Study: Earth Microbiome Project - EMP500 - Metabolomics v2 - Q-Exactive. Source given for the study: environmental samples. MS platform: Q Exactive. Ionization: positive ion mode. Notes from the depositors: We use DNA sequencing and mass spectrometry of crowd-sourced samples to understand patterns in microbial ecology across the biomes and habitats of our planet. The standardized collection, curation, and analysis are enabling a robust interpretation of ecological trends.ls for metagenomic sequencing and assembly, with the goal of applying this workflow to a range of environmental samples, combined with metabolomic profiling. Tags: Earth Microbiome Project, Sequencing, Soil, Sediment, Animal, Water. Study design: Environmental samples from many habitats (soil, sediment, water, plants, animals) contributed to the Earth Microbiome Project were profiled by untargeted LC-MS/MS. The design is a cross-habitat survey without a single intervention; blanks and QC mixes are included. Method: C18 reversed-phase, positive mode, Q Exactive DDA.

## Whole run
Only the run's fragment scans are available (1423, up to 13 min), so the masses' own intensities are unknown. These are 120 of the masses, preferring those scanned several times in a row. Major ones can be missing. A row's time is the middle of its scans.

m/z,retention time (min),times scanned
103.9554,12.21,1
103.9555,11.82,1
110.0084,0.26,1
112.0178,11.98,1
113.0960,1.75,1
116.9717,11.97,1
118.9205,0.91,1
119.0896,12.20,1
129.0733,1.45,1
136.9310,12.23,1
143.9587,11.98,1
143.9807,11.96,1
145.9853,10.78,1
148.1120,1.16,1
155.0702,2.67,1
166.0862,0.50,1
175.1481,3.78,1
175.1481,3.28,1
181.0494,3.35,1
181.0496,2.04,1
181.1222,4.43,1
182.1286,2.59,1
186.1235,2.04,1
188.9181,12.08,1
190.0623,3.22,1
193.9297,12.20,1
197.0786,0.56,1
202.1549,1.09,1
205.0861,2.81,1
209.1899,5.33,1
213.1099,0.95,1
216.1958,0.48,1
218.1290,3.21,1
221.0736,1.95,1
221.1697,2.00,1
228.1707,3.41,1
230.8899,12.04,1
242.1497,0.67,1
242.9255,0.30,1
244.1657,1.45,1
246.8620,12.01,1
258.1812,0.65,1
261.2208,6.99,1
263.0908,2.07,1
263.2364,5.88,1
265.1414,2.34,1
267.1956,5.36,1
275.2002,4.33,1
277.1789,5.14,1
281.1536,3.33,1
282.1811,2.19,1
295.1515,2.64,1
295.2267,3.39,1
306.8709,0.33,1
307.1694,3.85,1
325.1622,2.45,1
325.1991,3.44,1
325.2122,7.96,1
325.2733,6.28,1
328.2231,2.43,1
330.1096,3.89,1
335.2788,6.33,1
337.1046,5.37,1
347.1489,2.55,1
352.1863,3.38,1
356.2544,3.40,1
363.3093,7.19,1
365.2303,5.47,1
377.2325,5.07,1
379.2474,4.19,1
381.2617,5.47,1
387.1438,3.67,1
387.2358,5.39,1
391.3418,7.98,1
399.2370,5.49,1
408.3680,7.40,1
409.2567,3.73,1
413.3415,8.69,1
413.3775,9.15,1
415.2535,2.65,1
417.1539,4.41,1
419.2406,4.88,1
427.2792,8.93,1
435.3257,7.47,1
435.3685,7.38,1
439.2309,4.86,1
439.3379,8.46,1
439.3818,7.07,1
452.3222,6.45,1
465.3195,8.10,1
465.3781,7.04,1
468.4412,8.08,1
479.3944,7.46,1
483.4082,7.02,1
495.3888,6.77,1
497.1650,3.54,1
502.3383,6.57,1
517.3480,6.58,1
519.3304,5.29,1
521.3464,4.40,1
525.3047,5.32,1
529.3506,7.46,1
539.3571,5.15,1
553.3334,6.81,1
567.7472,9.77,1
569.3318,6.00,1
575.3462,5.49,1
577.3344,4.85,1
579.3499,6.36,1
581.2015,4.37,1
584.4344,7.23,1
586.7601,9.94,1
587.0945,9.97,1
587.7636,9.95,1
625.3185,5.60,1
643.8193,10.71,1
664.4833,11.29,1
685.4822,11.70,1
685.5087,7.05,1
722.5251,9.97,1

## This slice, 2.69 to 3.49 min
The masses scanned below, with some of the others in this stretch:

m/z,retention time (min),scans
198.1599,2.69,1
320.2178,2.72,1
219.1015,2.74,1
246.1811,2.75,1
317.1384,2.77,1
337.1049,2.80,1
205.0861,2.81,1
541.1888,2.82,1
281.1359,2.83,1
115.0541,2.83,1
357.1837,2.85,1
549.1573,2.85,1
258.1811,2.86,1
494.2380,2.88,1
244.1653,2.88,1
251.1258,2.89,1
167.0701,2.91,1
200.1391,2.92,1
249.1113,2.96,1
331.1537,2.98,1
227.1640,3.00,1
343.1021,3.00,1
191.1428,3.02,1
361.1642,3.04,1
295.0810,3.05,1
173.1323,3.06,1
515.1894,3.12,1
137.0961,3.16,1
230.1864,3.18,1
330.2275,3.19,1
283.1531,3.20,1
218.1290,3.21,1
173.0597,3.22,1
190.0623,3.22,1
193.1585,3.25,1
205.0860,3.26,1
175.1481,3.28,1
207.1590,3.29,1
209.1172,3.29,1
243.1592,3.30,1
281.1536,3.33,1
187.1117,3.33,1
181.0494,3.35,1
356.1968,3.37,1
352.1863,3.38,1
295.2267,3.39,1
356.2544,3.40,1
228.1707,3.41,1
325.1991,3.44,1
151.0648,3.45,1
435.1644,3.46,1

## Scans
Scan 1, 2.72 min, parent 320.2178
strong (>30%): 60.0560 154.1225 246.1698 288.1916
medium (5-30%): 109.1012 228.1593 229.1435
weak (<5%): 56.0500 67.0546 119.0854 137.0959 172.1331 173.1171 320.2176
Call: Best ion formula, uncertain: C14H30N3O5+. Estimated probability 0.75.
Peak formulas, by exact mass: 320.2176 = C14H30N3O5+ precursor; 288.1916 = C13H26N3O4+ loss of CH4O; 246.1698 = C12H24NO4+ loss of C2H6N2O; 229.1435 = C12H21O4+ loss of C2H9N3O; 228.1593 = C12H22NO3+ loss of C2H8N2O2; 172.1331 = C9H18NO2+; 154.1225 = C9H16NO+; 109.1012 = C8H13+

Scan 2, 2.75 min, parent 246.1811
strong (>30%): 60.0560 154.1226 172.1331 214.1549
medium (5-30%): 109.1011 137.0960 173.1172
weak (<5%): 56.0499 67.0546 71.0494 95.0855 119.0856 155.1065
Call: Ion C11H24N3O3+, likely [M+H]+ of C11H23N3O3; structure open. Estimated probability 0.86.
Peak formulas, by exact mass: 214.1549 = C10H20N3O2+ loss of CH4O; 173.1172 = C9H17O3+ loss of C2H7N3; 172.1331 = C9H18NO2+ loss of C2H6N2O; 154.1226 = C9H16NO+ loss of C2H8N2O2; 137.0960 = C9H13O+; 109.1011 = C8H13+

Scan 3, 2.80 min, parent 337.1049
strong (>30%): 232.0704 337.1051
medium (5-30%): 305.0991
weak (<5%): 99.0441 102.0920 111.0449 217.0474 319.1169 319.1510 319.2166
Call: Best ion formula, uncertain: C18H18NaO5+. This ion alone may not settle the call. Estimated probability 0.65.
Peak formulas, by exact mass: 337.1051 = C18H18NaO5+ precursor; 232.0704 = C11H13NaO4+•

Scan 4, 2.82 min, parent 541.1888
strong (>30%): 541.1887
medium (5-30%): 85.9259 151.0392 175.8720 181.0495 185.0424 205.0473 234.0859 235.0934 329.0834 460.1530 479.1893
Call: Best ion formula, uncertain: C23H34NaO13+. Estimated probability 0.86.
Peak formulas, by exact mass: 541.1887 = C23H34NaO13+ precursor; 479.1893 = C22H32NaO10+ loss of CH2O3; 329.0834 = C12H18NaO9+; 235.0934 = C11H16NaO4+; 234.0859 = C11H15NaO4+•; 205.0473 = C9H10NaO4+; 185.0424 = C6H10NaO5+; 181.0495 = C9H9O4+; 151.0392 = C8H7O3+

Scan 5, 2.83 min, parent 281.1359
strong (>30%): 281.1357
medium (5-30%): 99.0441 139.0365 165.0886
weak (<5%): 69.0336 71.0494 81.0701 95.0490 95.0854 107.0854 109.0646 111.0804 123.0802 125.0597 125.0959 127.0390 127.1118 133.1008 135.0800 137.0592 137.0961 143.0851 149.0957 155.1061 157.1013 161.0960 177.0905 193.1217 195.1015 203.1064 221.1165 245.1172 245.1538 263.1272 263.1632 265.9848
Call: Ion C13H22NaO5+, likely [M+Na]+ of C13H22O5; structure open. Estimated probability 0.80.
Peak formulas, by exact mass: 281.1357 = C13H22NaO5+ precursor; 221.1165 = C13H17O3+; 203.1064 = C13H15O2+; 195.1015 = C11H15O3+; 177.0905 = C11H13O2+; 165.0886 = C8H14NaO2+; 161.0960 = C11H13O+; 157.1013 = C12H13+; 149.0957 = C10H13O+; 139.0365 = C5H8NaO3+; 137.0961 = C9H13O+; 137.0592 = C8H9O2+; 135.0800 = C9H11O+; 133.1008 = C10H13+; 127.1118 = C8H15O+; 127.0390 = C6H7O3+; 125.0959 = C8H13O+; 125.0597 = C7H9O2+; 123.0802 = C8H11O+; 111.0804 = C7H11O+; 109.0646 = C7H9O+; 107.0854 = C8H11+; 99.0441 = C5H7O2+; 81.0701 = C6H9+; 71.0494 = C4H7O+

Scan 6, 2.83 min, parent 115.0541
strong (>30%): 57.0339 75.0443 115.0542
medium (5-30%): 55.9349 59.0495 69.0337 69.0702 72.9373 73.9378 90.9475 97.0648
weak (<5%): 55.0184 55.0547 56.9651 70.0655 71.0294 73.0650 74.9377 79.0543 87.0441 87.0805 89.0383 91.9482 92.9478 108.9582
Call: Likely inorganic or metal-containing ion. This scan alone may not settle the call. Estimated probability 0.78.

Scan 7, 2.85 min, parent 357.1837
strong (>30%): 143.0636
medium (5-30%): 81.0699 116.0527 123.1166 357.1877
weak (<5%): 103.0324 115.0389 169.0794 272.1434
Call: Best ion formula, uncertain: C17H29N2O4S+. This ion alone may not settle the call. Estimated probability 0.69.
Peak formulas, by exact mass: 357.1877 = C17H29N2O4S+ precursor; 169.0794 = C8H13N2S+; 143.0636 = C6H11N2S+; 123.1166 = C9H15+; 116.0527 = C5H10NS+; 115.0389 = C5H7O3+; 81.0699 = C6H9+

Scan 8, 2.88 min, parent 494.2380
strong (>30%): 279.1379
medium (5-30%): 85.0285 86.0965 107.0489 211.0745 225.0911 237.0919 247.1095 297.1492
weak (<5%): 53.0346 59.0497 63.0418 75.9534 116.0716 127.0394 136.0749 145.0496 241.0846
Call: Ion C25H36NO9+, likely [M+NH4]+ of C25H32O9; structure open. Some main peaks are unassigned, so the spectrum may be mixed.

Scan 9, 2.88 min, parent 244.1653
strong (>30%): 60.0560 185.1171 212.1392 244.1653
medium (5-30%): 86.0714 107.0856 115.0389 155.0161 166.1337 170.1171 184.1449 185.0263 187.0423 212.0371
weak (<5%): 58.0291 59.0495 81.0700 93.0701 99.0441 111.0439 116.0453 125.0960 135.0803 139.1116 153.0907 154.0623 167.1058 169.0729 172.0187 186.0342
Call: Ion C11H22N3O3+, likely [M+H]+ of C11H21N3O3; structure open. Estimated probability 0.78.
Peak formulas, by exact mass: 244.1653 = C11H22N3O3+ precursor; 212.1392 = C10H18N3O2+ loss of CH4O; 185.1171 = C10H17O3+ loss of CH5N3; 184.1449 = C9H18N3O+ loss of C2H4O2; 170.1171 = C9H16NO2+ loss of C2H6N2O; 166.1337 = C9H16N3+ loss of C2H6O3; 116.0453 = C3H6N3O2+; 115.0389 = C5H7O3+; 111.0439 = C6H7O2+; 107.0856 = C8H11+; 99.0441 = C5H7O2+; 93.0701 = C7H9+; 86.0714 = C3H8N3+

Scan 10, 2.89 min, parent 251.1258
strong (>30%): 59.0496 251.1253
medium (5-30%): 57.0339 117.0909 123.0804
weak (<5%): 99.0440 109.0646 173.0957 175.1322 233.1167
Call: Low-mass fragments fit 123.0804 C8H11O+, 117.0909 C6H13O2+, 59.0496 C3H7O+, 57.0339 C3H5O+. Tentative formulas, best first: C12H20NaO4+, score 0.09.

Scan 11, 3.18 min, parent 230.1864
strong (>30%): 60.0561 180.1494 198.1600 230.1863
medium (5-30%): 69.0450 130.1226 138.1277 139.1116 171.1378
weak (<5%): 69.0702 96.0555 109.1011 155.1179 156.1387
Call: Ion C11H24N3O2+, likely [M+H]+ of C11H23N3O2; structure open. Estimated probability 0.86.
Peak formulas, by exact mass: 230.1863 = C11H24N3O2+ precursor; 198.1600 = C10H20N3O+ loss of CH4O; 180.1494 = C10H18N3+; 171.1378 = C10H19O2+ loss of CH5N3; 155.1179 = C8H15N2O+ loss of C3H9NO; 139.1116 = C9H15O+ loss of C2H9N3O; 138.1277 = C9H16N+ loss of C2H8N2O2; 130.1226 = C7H16NO+; 69.0450 = C3H5N2+

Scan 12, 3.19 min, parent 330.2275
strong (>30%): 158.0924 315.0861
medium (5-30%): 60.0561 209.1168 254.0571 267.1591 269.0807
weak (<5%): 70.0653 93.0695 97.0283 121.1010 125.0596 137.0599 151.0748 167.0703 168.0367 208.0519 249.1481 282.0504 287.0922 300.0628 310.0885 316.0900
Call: Best ion formula, uncertain: C17H32NO5+. This scan alone may not settle the call. Some main peaks are unassigned, so the spectrum may be mixed.

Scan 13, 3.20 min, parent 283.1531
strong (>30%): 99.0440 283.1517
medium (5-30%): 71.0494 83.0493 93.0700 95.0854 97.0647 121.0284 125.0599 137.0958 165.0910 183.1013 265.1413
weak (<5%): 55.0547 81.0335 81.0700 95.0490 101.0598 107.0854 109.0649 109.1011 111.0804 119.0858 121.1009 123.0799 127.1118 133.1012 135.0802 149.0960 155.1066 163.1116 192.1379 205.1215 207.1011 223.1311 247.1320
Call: Tentative formulas, best first: C15H23O5+, score 0.85. Assuming C15H23O5+: assigned ions: 183.1013 C10H15O3+, 165.0910 C10H13O2+, 137.0958 C9H13O+, 125.0599 C7H9O2+, 123.0799 C8H11O+, 121.0284 C7H5O2+, 119.0858 C9H11+, 109.0649 C7H9O+, 107.0854 C8H11+, 101.0598 C5H9O2+, 99.0440 C5H7O2+, 97.0647 C6H9O+, 95.0854 C7H11+, 93.0700 C7H9+, 83.0493 C5H7O+, 71.0494 C4H7O+.

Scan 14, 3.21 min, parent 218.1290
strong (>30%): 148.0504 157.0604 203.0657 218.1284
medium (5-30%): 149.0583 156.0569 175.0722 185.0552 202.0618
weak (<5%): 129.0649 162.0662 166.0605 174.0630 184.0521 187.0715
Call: Best ion formula, uncertain: C12H16N3O+. This ion alone may not settle the call.

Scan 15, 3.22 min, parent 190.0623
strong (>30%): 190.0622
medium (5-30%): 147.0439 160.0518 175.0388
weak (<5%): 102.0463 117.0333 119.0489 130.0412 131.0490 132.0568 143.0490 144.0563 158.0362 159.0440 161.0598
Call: Probably not a sample metabolite as such: calcium adduct ion, CaC5H14N2O3+. Estimated probability 0.70.

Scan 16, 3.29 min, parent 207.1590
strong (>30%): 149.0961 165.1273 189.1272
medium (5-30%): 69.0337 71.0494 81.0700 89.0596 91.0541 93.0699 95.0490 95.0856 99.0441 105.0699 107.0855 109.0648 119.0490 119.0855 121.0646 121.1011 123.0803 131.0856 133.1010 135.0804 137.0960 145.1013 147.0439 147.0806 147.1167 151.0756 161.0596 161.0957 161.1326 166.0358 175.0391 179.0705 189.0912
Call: Best ion formula, uncertain: C10H23O4+.

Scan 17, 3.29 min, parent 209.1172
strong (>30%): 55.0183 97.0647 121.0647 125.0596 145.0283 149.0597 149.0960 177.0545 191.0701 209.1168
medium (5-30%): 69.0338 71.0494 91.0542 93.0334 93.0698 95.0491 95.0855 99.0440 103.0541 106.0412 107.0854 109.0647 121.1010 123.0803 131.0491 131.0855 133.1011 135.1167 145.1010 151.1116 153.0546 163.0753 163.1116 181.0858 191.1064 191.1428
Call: Ion formula C12H17O3+; adduct and structure open. Estimated probability 0.99.
Peak formulas, by exact mass: 209.1168 = C12H17O3+ precursor; 191.1064 = C12H15O2+ loss of H2O; 181.0858 = C10H13O3+ loss of C2H4; 163.1116 = C11H15O+ loss of CH2O2; 163.0753 = C10H11O2+ loss of C2H6O; 153.0546 = C8H9O3+ loss of C4H8; 151.1116 = C10H15O+ loss of C2H2O2; 149.0960 = C10H13O+ loss of C2H4O2; 149.0597 = C9H9O2+ loss of C3H8O; 145.1010 = C11H13+ loss of CH2O2 + H2O; 135.1167 = C10H15+ loss of C2H2O3; 133.1011 = C10H13+ loss of C2H4O3; 131.0855 = C10H11+ loss of C2H6O3; 131.0491 = C9H7O+; 125.0596 = C7H9O2+ loss of C5H8O; 123.0803 = C8H11O+ loss of C4H6O2; 121.1010 = C9H13+ loss of C3H4O3; 121.0647 = C8H9O+ loss of C4H8O2; 109.0647 = C7H9O+; 107.0854 = C8H11+; 106.0412 = C7H6O+•; 103.0541 = C8H7+; 99.0440 = C5H7O2+; 97.0647 = C6H9O+; 95.0855 = C7H11+; 95.0491 = C6H7O+; 93.0698 = C7H9+; 93.0334 = C6H5O+; 91.0542 = C7H7+; 71.0494 = C4H7O+; 69.0338 = C4H5O+; 55.0183 = C3H3O+

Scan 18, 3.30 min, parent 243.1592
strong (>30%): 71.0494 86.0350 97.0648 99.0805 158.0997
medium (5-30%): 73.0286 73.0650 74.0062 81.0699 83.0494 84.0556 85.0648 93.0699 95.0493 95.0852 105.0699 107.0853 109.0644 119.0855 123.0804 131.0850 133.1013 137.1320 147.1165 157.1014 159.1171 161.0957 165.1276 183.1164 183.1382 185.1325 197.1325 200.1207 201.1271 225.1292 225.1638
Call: Ion C13H23O4+, likely [M+H]+ of C13H22O4; structure open. This scan alone may not settle the call. Estimated probability 0.84.
Peak formulas, by exact mass: 183.1382 = C11H19O2+ loss of C2H4O2; 165.1276 = C11H17O+ loss of C2H6O3; 161.0957 = C11H13O+; 159.1171 = C12H15+; 157.1014 = C12H13+; 147.1165 = C11H15+; 137.1320 = C10H17+; 133.1013 = C10H13+; 131.0850 = C10H11+; 123.0804 = C8H11O+; 119.0855 = C9H11+; 109.0644 = C7H9O+; 107.0853 = C8H11+; 105.0699 = C8H9+; 99.0805 = C6H11O+; 97.0648 = C6H9O+; 95.0852 = C7H11+; 95.0493 = C6H7O+; 93.0699 = C7H9+; 85.0648 = C5H9O+; 83.0494 = C5H7O+; 81.0699 = C6H9+; 73.0650 = C4H9O+; 73.0286 = C3H5O2+; 71.0494 = C4H7O+

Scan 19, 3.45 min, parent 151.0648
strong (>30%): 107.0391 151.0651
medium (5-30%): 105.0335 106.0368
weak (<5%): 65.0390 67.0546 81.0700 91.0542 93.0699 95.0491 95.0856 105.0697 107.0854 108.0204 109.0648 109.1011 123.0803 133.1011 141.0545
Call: Unknown.

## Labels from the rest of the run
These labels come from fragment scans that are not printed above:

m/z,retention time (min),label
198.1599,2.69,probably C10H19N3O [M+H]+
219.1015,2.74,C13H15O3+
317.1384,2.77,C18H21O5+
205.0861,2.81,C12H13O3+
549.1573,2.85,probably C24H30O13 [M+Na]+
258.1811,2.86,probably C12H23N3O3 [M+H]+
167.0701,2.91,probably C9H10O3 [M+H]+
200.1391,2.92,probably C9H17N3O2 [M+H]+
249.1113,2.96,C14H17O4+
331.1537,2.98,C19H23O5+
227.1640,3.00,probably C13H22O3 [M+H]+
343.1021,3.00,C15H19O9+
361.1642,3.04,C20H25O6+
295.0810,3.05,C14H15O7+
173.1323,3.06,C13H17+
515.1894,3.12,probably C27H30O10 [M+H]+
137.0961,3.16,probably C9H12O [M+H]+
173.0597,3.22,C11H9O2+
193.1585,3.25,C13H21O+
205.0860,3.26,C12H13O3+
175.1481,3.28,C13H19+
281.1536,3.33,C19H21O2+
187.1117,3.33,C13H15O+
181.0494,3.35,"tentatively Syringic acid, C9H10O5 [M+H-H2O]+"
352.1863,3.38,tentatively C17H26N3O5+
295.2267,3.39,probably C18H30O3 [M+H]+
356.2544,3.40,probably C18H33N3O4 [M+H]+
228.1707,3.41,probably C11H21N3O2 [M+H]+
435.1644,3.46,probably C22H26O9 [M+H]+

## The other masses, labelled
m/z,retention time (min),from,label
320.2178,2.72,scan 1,tentatively C14H30N3O5+
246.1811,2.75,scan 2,probably C11H23N3O3 [M+H]+
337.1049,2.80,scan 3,tentatively C18H18NaO5+
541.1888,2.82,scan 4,tentatively C23H34NaO13+
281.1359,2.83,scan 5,probably C13H22O5 [M+Na]+
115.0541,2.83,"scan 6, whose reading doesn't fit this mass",unlabelled
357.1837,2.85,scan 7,tentatively C17H29N2O4S+
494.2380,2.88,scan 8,probably C25H32O9 [M+NH4]+ (the spectrum may be mixed)
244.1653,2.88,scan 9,probably C11H21N3O3 [M+H]+
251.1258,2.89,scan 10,unlabelled
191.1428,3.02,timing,probably [M+H-2H2O]+ of the molecule that gives 227.1640 (C13H22O3)
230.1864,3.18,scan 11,probably C11H23N3O2 [M+H]+
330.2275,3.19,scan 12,tentatively C17H32NO5+ (the spectrum may be mixed)
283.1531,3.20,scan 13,unlabelled
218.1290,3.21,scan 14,tentatively C12H16N3O+
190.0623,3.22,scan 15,probably a calcium adduct ion
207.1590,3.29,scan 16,tentatively C10H23O4+
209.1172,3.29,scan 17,C12H17O3+
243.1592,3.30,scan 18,probably C13H22O4 [M+H]+
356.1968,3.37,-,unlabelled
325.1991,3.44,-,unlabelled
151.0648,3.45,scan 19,unlabelled

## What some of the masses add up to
- At 3.00 min, 2 masses probably come from one molecule, C13H22O3: 227.1640 [M+H]+ and 191.1428 [M+H-2H2O]+.